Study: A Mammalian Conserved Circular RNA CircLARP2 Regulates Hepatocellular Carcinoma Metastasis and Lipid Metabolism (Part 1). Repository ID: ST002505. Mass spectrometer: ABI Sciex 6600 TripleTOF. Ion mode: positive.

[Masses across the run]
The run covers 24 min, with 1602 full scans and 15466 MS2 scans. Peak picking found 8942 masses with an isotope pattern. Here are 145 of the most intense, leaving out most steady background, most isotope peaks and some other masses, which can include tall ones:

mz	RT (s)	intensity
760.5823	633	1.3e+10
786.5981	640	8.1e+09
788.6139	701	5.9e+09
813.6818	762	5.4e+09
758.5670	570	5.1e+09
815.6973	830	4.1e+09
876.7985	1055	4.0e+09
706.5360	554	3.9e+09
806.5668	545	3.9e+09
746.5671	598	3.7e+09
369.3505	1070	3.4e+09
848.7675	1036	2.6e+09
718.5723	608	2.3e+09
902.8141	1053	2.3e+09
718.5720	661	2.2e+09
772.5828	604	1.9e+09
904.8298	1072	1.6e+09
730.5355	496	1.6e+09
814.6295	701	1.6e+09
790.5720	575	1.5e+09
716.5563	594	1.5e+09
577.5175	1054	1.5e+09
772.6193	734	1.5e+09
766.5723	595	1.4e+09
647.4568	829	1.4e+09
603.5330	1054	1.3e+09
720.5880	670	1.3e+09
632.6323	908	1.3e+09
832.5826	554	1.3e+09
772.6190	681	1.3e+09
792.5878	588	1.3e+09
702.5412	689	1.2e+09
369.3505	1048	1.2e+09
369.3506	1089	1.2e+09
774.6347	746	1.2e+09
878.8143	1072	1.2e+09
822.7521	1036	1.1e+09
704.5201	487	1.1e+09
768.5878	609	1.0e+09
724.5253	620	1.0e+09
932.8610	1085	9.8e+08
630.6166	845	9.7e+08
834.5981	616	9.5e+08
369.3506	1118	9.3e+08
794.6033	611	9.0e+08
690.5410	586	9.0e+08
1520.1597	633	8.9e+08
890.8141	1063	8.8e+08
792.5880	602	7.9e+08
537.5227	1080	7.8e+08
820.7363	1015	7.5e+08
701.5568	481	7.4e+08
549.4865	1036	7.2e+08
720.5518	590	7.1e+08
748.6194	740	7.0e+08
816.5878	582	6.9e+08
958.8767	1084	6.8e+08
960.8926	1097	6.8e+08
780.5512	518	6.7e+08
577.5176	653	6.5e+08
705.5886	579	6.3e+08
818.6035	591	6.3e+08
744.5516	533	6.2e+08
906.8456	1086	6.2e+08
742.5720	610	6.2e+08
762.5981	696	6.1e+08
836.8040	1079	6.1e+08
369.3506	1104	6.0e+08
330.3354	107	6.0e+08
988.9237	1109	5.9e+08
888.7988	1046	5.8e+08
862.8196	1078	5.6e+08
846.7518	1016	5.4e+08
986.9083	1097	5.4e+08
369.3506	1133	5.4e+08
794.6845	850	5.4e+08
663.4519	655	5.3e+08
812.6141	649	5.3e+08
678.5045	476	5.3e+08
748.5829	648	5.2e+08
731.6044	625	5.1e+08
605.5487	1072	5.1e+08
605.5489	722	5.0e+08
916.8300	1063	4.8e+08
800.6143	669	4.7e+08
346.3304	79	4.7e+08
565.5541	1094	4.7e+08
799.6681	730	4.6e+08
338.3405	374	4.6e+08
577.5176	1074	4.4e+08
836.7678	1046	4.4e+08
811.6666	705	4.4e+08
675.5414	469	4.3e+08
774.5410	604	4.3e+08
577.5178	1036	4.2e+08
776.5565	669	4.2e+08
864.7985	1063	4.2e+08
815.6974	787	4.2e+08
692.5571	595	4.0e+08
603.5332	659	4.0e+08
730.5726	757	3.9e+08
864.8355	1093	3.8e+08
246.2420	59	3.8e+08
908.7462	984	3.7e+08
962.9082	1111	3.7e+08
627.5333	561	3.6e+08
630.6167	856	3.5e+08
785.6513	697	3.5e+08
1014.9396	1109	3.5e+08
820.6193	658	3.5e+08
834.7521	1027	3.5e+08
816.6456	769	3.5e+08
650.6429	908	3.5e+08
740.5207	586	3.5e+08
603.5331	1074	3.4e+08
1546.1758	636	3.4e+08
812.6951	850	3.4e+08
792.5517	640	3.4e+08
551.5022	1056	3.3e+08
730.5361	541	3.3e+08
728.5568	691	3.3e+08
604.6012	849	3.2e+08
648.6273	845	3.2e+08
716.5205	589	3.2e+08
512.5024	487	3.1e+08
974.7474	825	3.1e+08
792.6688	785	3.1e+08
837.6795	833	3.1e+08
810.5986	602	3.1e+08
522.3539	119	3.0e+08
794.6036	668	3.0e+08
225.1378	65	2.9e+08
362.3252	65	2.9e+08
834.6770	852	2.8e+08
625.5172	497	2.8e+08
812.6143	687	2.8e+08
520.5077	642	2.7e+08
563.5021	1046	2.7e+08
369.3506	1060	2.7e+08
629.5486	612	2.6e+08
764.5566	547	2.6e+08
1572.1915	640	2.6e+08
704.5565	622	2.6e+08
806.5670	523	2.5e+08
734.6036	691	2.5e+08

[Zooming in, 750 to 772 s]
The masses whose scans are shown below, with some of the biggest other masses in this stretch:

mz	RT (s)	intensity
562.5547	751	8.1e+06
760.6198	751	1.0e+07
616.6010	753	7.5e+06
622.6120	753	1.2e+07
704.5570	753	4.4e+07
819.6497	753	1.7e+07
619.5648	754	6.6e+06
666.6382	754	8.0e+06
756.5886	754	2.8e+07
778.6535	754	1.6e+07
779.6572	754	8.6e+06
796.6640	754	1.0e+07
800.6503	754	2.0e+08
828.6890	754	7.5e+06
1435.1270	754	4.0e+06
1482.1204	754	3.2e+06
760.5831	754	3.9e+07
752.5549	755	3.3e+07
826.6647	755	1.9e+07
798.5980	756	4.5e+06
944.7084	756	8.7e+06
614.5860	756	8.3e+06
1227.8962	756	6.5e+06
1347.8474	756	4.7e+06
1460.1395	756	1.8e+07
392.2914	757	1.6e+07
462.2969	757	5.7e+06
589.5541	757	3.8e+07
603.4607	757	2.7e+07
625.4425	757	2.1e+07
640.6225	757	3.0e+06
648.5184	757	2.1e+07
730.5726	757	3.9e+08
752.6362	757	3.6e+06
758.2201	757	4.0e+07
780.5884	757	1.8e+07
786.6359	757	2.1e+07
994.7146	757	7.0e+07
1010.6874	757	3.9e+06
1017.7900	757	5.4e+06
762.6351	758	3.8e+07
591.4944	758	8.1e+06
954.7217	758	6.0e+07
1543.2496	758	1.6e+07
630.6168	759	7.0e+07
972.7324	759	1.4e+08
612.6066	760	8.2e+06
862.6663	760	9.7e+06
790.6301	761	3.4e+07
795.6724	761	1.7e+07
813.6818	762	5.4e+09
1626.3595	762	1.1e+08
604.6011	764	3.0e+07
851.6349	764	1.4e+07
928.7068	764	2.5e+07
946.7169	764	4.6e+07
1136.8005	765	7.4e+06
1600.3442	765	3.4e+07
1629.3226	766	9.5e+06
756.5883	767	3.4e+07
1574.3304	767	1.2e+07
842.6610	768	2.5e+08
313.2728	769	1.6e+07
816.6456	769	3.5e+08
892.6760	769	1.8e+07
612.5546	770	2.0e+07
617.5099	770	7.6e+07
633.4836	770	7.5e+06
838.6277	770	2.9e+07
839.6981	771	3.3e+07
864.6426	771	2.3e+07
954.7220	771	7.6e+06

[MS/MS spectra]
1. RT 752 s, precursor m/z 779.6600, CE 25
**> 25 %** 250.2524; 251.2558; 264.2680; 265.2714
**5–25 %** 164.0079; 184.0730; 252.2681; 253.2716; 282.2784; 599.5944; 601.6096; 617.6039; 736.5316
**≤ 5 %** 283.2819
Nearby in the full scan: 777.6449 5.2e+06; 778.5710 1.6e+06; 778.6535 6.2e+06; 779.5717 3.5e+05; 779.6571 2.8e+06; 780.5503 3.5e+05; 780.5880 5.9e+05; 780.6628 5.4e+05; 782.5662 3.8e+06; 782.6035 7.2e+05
Likely the lipid HexCer 41:2;O2 (C47H89NO8, [M+H-H2O]+). The selected precursor is its M+1 isotope peak. Estimated probability 0.89.

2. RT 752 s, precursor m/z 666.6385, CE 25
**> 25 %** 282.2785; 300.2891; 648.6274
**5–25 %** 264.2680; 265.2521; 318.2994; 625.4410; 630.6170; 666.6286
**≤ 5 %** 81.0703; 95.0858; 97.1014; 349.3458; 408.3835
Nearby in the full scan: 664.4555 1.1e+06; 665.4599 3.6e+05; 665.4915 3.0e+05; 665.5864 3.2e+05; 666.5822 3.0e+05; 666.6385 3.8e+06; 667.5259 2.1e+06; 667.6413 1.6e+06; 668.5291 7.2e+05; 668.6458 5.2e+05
C42H84NO4+; most likely C42H83NO4 as [M+H]+. No structure assigned. Estimated probability 1.00. Likely class: Sphingolipids.
Peak assignments: 264.2680: C18H34N+ | 265.2521: C18H33O+ | 282.2785: C18H36NO+ | 300.2891: C18H38NO2+ | 318.2994: C18H40NO3+ | 630.6170: C42H80NO2+ | 648.6274: C42H82NO3+

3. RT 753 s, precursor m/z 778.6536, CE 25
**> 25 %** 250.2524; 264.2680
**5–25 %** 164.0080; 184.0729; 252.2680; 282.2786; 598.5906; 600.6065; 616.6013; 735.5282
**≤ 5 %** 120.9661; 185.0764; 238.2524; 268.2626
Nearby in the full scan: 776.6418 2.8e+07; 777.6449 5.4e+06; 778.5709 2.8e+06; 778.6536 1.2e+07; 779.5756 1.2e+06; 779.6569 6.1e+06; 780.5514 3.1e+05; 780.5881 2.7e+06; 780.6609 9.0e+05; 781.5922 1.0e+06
C47H88NO7+; most likely C47H89NO8 as [M+H-H2O]+. No structure assigned. Estimated probability 0.97. Likely class: Sphingolipids.
Peak assignments: 250.2524: C17H32N+ | 252.2680: C17H34N+ | 264.2680: C18H34N+ | 282.2786: C18H36NO+ | 598.5906: C41H76NO+ | 600.6065: C41H78NO+ | 616.6013: C41H78NO2+

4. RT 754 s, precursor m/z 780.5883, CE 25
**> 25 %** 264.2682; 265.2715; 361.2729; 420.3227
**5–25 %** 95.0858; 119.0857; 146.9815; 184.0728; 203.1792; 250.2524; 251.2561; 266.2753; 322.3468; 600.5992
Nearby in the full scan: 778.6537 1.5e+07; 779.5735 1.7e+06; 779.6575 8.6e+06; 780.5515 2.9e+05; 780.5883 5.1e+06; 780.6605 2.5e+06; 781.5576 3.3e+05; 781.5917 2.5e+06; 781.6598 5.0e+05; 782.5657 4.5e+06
Composition C45H83NO7P+; not identified further. Estimated probability 1.00. Likely class: Glycerophospholipids.
Peak assignments: 95.0858: C7H11+ | 119.0857: C9H11+ | 184.0728: C5H15NO4P+ | 203.1792: C15H23+ | 250.2524: C17H32N+ | 264.2682: C18H34N+ | 322.3468: C22H44N+ | 361.2729: C23H37O3+ | 420.3227: C22H47NO4P+

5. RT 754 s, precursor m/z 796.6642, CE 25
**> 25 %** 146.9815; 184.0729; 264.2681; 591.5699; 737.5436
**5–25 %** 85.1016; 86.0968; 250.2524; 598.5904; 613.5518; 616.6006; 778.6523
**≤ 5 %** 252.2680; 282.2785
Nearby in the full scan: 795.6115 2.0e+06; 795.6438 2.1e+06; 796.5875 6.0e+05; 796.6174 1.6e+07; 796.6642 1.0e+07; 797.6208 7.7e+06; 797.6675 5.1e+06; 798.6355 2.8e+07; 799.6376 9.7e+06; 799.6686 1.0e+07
Appears at about the same time as scan 3, and the two masses fit one molecule, C47H89NO8, as [M+H-H2O]+ there and [M+H]+ here. Going by this scan only: Low-mass fragments fit 86.0968 C5H12N+, 85.1016 C6H13+. The spectrum may be mixed.

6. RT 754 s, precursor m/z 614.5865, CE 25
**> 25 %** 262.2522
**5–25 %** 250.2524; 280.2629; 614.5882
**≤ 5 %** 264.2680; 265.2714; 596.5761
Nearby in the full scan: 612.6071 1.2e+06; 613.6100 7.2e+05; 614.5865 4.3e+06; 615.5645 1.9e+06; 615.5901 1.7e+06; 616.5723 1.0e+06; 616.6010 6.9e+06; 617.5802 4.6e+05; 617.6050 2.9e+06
Formula C41H75NO2 ([M+H]+), rings plus double bonds: 5. No structure assigned.
Peak assignments: 250.2524: C17H32N+ | 262.2522: C18H32N+ | 280.2629: C18H34NO+ | 596.5761: C41H74NO+ | 614.5882: C41H76NO2+ (precursor)

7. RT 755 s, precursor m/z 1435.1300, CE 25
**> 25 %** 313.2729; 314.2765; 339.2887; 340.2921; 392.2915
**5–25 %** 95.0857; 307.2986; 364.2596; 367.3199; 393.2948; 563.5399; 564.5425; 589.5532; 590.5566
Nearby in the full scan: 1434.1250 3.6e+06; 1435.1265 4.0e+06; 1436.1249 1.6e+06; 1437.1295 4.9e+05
Low-mass fragments fit 95.0857 C7H11+.

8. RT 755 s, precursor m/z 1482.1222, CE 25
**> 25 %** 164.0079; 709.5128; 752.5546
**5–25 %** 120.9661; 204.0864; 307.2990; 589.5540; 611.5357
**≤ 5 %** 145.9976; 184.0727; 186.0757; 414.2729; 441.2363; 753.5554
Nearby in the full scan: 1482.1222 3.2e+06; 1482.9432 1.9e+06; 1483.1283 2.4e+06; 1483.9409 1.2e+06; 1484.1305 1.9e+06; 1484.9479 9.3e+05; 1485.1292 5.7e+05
Composition C82H160N2NaO14P2+; not identified further. Another ion of the same compound would help confirm this. Some main peaks are unassigned, so the spectrum may be mixed.

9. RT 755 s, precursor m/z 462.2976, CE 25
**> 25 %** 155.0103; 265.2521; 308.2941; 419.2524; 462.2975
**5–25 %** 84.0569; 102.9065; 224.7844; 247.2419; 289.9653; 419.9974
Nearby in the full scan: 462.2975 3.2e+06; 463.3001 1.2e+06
Formula candidates: C23H45NO6P+ 0.18.

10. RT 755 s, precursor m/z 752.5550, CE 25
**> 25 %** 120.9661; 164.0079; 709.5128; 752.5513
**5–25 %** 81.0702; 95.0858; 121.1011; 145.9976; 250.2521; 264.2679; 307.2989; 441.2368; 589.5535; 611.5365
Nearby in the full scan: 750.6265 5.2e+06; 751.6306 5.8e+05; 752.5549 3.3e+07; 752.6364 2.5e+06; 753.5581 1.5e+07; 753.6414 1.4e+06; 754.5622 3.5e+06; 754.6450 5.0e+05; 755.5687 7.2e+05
Neutral losses: C2H8NO4P to 611.5365. Low-mass fragments fit 121.1011 C9H13+, 95.0858 C7H11+, 81.0702 C6H9+.

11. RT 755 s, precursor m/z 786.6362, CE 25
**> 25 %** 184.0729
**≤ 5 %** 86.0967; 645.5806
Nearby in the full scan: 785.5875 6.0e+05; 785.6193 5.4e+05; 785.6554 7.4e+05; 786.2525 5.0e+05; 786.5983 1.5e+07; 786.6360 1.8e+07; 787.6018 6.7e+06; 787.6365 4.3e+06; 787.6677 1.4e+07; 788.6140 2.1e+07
C45H89NO7P+; most likely C45H88NO7P as [M+H]+. No structure assigned. Estimated probability 0.91.
Peak assignments: 184.0729: C5H15NO4P+ | 645.5806: C42H77O4+

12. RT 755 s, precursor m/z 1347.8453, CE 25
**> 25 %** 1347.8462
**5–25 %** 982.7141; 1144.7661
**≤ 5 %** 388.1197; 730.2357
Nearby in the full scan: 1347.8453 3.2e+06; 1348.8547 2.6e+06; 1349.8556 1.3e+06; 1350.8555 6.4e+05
Tentatively GA1 d18:1/23:0, CCCCCCCCCCCCCC=CC(O)C(COC1OC(CO)C(OC2OC(CO)C(OC3OC(CO)C(O)C(OC4OC(CO)C(O)C(O)C4O)C3NC(C)=O)C(O)C2O)C(O)C1O)NC(=O)CCCCCCCCCCCCCCCCCCCCCC or a related isomer (C67H124N2O23, [M+Na]+). Another ion of the same compound would help confirm this. Estimated probability 0.51.
Peak assignments: 982.7141: C53H101NNaO13+ | 1347.8462: C67H124N2NaO23+ (precursor)

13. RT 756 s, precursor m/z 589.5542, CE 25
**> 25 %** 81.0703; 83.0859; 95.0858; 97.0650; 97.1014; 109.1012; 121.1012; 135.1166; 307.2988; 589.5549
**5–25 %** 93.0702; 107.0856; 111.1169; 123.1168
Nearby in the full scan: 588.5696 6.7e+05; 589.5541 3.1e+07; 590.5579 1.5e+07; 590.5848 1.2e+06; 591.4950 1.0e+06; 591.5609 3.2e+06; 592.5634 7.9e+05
Composition C39H73O3+; not identified further. Estimated probability 0.99.
Peak assignments: 81.0703: C6H9+ | 83.0859: C6H11+ | 93.0702: C7H9+ | 95.0858: C7H11+ | 97.0650: C6H9O+ | 97.1014: C7H13+ | 107.0856: C8H11+ | 109.1012: C8H13+ | 111.1169: C8H15+ | 121.1012: C9H13+ | 123.1168: C9H15+ | 135.1166: C10H15+ | 307.2988: C21H39O+ | 589.5549: C39H73O3+ (precursor)

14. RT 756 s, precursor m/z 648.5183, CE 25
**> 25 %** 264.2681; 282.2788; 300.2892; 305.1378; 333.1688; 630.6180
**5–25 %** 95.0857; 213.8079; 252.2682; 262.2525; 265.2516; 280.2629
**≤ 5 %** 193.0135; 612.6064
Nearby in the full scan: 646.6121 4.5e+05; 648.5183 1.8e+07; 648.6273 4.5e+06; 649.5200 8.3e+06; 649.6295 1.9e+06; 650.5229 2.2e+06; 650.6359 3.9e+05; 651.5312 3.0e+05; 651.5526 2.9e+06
Best ion formula, uncertain: C39H70NO6+. Estimated probability 0.74.
Peak assignments: 95.0857: C7H11+ | 193.0135: C9H5O5+ | 252.2682: C17H34N+ | 262.2525: C18H32N+ | 264.2681: C18H34N+ | 280.2629: C18H34NO+ | 282.2788: C18H36NO+ | 300.2892: C18H38NO2+ | 305.1378: C17H21O5+ | 333.1688: C19H25O5+

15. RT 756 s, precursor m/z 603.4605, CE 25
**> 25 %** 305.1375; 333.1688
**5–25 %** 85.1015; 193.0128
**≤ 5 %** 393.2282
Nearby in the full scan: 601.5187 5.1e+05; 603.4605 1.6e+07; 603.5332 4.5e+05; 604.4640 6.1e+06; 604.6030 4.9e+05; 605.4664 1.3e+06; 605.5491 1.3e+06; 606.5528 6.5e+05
C37H63O6+; most likely C37H62O6 as [M+H]+. No structure assigned. Estimated probability 0.98. Likely class: Benzene and substituted derivatives.
Candidates for C37H62O6 [M+H]+, with the chance of each: 1-O,2-O-didecyl 4-O-octyl benzene-1,2,4-tricarboxylate, CCCCCCCCCCOC(=O)c1ccc(C(=O)OCCCCCCCC)cc1C(=O)OCCCCCCCCCC, p=18% | 2-O,4-O-didecyl 1-O-octyl benzene-1,2,4-tricarboxylate, CCCCCCCCCCOC(=O)c1ccc(C(=O)OCCCCCCCC)c(C(=O)OCCCCCCCCCC)c1, p=9% | 1-O,4-O-didecyl 2-O-octyl benzene-1,2,4-tricarboxylate, CCCCCCCCCCOC(=O)c1ccc(C(=O)OCCCCCCCCCC)c(C(=O)OCCCCCCCC)c1, p=9% | none of these, p=64%
Peak assignments: 85.1015: C6H13+ | 193.0128: C9H5O5+ | 305.1375: C17H21O5+ | 333.1688: C19H25O5+

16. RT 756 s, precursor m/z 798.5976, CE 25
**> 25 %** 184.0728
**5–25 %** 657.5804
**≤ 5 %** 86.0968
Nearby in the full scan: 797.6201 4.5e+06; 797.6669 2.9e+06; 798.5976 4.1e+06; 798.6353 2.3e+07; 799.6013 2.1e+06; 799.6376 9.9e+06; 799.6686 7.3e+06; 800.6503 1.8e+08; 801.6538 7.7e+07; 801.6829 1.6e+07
Composition C45H85NO8P+; not identified further. Estimated probability 1.00. Likely class: Glycerophospholipids.
Peak assignments: 184.0728: C5H15NO4P+ | 657.5804: C43H77O4+

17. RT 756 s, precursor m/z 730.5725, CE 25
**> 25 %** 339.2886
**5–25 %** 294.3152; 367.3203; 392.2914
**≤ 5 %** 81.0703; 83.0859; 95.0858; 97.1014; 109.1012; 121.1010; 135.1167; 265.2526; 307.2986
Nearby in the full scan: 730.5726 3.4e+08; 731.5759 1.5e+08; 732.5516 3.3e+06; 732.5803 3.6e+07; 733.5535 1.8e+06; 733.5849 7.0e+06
Composition C41H81NO7P+; not identified further. Estimated probability 1.00. Likely class: Glycerophospholipids.
Peak assignments: 294.3152: C20H40N+ | 339.2886: C21H39O3+ | 367.3203: C23H43O3+ | 392.2914: C20H43NO4P+

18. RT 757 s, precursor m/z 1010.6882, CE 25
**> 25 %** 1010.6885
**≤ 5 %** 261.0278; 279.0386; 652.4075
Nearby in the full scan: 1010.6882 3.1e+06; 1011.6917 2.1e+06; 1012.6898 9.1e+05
Composition C54H101KNO13+; not identified further. Another ion of the same compound would help confirm this.

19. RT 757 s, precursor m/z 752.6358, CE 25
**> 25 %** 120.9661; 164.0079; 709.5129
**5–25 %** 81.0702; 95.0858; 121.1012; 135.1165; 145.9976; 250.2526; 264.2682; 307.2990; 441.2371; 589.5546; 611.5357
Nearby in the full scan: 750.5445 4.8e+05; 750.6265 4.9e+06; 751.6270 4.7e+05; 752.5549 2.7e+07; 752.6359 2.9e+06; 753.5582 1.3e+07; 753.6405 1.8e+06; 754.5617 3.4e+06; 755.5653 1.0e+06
Low-mass fragments fit 135.1165 C10H15+, 121.1012 C9H13+, 95.0858 C7H11+, 81.0702 C6H9+. The spectrum may be mixed.

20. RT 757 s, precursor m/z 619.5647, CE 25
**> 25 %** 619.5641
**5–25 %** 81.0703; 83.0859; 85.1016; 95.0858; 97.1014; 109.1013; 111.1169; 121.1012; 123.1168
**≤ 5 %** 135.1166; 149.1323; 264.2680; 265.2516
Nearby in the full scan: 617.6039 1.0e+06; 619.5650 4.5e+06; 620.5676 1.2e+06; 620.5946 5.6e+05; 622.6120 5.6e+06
C40H75O4+; most likely C40H76O5 as [M+H-H2O]+. No structure assigned. Estimated probability 0.92. Likely class: Glycerolipids.
Peak assignments: 81.0703: C6H9+ | 83.0859: C6H11+ | 85.1016: C6H13+ | 95.0858: C7H11+ | 97.1014: C7H13+ | 109.1013: C8H13+ | 111.1169: C8H15+ | 121.1012: C9H13+ | 123.1168: C9H15+ | 135.1166: C10H15+ | 149.1323: C11H17+ | 619.5641: C40H75O4+ (precursor)

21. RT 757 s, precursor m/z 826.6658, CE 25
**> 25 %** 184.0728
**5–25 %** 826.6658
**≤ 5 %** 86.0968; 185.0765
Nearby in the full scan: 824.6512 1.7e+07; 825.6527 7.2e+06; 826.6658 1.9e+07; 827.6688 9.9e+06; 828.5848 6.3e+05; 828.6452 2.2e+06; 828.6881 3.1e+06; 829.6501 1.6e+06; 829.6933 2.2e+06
C48H93NO7P+; most likely C48H92NO7P as [M+H]+. No structure assigned. Estimated probability 0.89. Likely class: Glycerophospholipids.
Peak assignments: 184.0728: C5H15NO4P+ | 826.6658: C48H93NO7P+ (precursor)

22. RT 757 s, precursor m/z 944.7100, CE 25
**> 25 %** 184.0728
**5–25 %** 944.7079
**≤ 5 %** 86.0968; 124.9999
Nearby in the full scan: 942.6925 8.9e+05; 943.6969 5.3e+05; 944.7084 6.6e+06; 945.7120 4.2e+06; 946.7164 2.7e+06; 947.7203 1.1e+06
C56H99NO8P+; most likely C56H98NO8P as [M+H]+. No structure assigned. Estimated probability 0.90. Likely class: Glycerophospholipids.
Peak assignments: 184.0728: C5H15NO4P+ | 944.7079: C56H99NO8P+ (precursor)

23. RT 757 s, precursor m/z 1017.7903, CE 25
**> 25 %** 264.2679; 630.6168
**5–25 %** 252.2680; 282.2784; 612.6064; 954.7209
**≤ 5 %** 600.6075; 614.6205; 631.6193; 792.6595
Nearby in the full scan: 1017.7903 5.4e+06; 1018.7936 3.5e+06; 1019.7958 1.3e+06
[M+NH4]+ of Hex2Cer 44:2;O2, C56H105NO13. Estimated probability 0.99.
Peak assignments: 252.2680: C17H34N+ | 264.2679: C18H34N+ | 282.2784: C18H36NO+ | 612.6064: C42H78NO+ | 630.6168: C42H80NO2+

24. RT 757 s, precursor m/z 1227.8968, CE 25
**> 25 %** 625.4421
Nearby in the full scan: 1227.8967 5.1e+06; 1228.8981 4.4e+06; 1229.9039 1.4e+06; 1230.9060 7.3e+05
Comes out with scan 15, and the two masses fit one molecule, C37H62O6, as [M+H]+ there and [2M+Na]+ here. So this ion is probably C74H124NaO12+.

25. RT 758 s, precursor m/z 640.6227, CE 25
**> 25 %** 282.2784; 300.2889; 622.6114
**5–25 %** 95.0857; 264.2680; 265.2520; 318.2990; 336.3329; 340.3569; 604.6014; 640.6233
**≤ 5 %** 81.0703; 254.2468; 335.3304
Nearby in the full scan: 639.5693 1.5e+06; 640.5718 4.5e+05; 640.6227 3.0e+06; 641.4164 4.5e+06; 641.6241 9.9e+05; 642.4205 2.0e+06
Composition C40H82NO4+; not identified further.

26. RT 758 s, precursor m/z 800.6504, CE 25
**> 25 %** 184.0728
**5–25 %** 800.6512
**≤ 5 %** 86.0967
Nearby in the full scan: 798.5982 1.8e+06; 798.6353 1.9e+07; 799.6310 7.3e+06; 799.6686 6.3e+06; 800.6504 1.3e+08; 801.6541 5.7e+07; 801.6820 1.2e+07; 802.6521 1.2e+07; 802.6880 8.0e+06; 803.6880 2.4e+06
Likely the lipid PC O-38:2 (C46H90NO7P, [M+H]+). Estimated probability 0.89.
Peak assignments: 184.0728: C5H15NO4P+ | 800.6512: C46H91NO7P+ (precursor)

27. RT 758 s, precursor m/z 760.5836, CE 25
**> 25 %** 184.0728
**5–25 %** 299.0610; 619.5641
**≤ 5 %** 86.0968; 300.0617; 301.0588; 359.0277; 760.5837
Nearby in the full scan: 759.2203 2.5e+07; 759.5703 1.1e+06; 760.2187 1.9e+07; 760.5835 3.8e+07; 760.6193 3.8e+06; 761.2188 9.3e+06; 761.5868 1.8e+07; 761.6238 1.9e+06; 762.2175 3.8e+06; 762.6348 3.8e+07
Composition C42H83NO8P+; not identified further. Estimated probability 0.99. Likely class: Glycerophospholipids.
Peak assignments: 184.0728: C5H15NO4P+ | 760.5837: C42H83NO8P+ (precursor)

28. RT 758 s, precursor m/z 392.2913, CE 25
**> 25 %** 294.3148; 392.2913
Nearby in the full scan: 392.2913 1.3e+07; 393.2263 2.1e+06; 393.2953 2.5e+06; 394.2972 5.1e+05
Appears at about the same time as scan 17, which has this ion among its fragments, so it may be a piece broken off in the ion source. Without that clue: Best ion formula, uncertain: C20H43NO4P+. May be an in-source fragment. Estimated probability 0.65.
Peak assignments: 294.3148: C20H40N+ | 392.2913: C20H43NO4P+ (precursor)

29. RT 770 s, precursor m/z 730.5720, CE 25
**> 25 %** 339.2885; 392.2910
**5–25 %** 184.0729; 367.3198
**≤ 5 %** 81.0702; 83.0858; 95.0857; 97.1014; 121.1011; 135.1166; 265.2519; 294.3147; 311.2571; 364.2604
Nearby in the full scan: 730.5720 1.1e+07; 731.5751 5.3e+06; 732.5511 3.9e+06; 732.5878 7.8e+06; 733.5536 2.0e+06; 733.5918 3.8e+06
Composition C41H81NO7P+; not identified further. Estimated probability 0.99.
Peak assignments: 184.0729: C5H15NO4P+ | 294.3147: C20H40N+ | 339.2885: C21H39O3+ | 364.2604: C18H39NO4P+ | 367.3198: C23H43O3+ | 392.2910: C24H40O4+•

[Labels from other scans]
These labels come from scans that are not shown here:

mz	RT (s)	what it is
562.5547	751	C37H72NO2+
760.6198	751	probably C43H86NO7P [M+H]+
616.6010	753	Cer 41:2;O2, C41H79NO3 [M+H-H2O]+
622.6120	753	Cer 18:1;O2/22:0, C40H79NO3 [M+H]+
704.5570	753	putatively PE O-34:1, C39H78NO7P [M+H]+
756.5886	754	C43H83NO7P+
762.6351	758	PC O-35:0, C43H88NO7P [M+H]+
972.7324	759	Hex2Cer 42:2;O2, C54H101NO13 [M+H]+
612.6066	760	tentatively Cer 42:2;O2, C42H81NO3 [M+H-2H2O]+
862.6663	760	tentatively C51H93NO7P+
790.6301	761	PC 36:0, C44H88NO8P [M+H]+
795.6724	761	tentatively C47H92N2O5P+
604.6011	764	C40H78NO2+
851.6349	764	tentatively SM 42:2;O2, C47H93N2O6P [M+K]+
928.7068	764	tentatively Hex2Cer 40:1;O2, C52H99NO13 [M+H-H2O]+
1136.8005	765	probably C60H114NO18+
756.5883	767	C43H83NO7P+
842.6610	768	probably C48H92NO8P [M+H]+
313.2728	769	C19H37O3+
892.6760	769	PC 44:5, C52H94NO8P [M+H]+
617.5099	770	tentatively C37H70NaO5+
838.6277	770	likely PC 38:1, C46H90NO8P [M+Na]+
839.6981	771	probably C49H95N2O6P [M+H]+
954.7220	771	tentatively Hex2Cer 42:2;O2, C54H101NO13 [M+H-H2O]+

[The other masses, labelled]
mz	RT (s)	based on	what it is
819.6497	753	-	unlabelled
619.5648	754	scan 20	probably C40H76O5 [M+H-H2O]+
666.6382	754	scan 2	probably C42H83NO4 [M+H]+
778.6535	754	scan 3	probably C47H89NO8 [M+H-H2O]+
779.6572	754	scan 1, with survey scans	probably an isotope peak of 778.6535
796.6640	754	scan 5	unlabelled
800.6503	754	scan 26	likely PC O-38:2, C46H90NO7P [M+H]+
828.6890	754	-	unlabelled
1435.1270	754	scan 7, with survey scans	probably an isotope peak of 1434.1244
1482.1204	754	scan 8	probably C82H160N2NaO14P2+ (the spectrum may be mixed)
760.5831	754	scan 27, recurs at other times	C42H83NO8P+ (perhaps background, or a peak's tail)
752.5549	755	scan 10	unlabelled
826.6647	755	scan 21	probably C48H92NO7P [M+H]+
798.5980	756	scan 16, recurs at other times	C45H85NO8P+ (perhaps background, or a peak's tail)
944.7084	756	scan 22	probably C56H98NO8P [M+H]+
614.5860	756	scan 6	probably C41H75NO2 [M+H]+
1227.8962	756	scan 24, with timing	probably [2M+Na]+ of the molecule that gives 603.4607 (C37H62O6)
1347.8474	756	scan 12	tentatively GA1 d18:1/23:0 or an isomer, C67H124N2O23 [M+Na]+
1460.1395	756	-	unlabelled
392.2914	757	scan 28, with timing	C20H43NO4P+, probably an in-source fragment of the molecule that gives 730.5726 (C41H81NO7P+)
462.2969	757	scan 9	unlabelled
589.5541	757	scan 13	C39H73O3+
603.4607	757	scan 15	probably C37H62O6 [M+H]+
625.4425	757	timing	probably [M+Na]+ of the molecule that gives 603.4607 (C37H62O6)
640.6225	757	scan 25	probably C40H82NO4+
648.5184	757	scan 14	tentatively C39H70NO6+
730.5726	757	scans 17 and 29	C41H81NO7P+
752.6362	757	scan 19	unlabelled
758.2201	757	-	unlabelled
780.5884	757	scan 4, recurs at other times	C45H83NO7P+ (perhaps background, or a peak's tail)
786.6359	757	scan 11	probably C45H88NO7P [M+H]+
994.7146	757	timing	probably [M+Na]+ of the molecule that gives 972.7324 (Hex2Cer 42:2;O2)
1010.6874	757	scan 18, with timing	probably [M+K]+ of the molecule that gives 972.7324 (Hex2Cer 42:2;O2)
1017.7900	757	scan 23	Hex2Cer 44:2;O2, C56H105NO13 [M+NH4]+
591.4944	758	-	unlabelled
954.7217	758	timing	probably [M+H-H2O]+ of the molecule that gives 972.7324 (Hex2Cer 42:2;O2)
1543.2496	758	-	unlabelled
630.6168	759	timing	probably [M+H-H2O]+ of the molecule that gives 612.6066 (tentatively Cer 42:2;O2)
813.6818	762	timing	probably [M+H]+ of the molecule that gives 851.6349 (tentatively SM 42:2;O2)
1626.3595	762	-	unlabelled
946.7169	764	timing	probably [M+H]+ of the molecule that gives 928.7068 (tentatively Hex2Cer 40:1;O2)
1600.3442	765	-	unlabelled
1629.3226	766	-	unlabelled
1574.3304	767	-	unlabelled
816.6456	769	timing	probably [M+H]+ of the molecule that gives 838.6277 (likely PC 38:1)
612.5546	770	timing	probably [M+NH4]+ of the molecule that gives 617.5099 (tentatively C37H70O5)
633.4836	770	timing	probably [M+K]+ of the molecule that gives 617.5099 (tentatively C37H70O5)
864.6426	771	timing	probably [M+Na]+ of the molecule that gives 842.6610 (C48H92NO8P)

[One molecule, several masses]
- At 757 s, 3 masses probably come from one molecule, C37H62O6: 603.4607 [M+H]+, 625.4425 [M+Na]+ and 1227.8962 [2M+Na]+.
- At 759 s, 4 masses probably come from one molecule, Hex2Cer 42:2;O2 (C54H101NO13): 972.7324 [M+H]+, 994.7146 [M+Na]+, 1010.6874 [M+K]+ and 954.7217 [M+H-H2O]+.
- At 760 s, 2 masses probably come from one molecule, tentatively Cer 42:2;O2 (C42H81NO3): 612.6066 [M+H-2H2O]+ and 630.6168 [M+H-H2O]+.
- At 764 s, 2 masses probably come from one molecule, tentatively SM 42:2;O2 (C47H93N2O6P): 851.6349 [M+K]+ and 813.6818 [M+H]+.
- At 764 s, 2 masses probably come from one molecule, tentatively Hex2Cer 40:1;O2 (C52H99NO13): 928.7068 [M+H-H2O]+ and 946.7169 [M+H]+.
- At 768 s, 2 masses probably come from one molecule, C48H92NO8P: 842.6610 [M+H]+ and 864.6426 [M+Na]+.
- At 770 s, 2 masses probably come from one molecule, likely PC 38:1 (C46H90NO8P): 838.6277 [M+Na]+ and 816.6456 [M+H]+.
- At 770 s, 3 masses probably come from one molecule, C37H70O5: 617.5099 [M+Na]+, 612.5546 [M+NH4]+ and 633.4836 [M+K]+.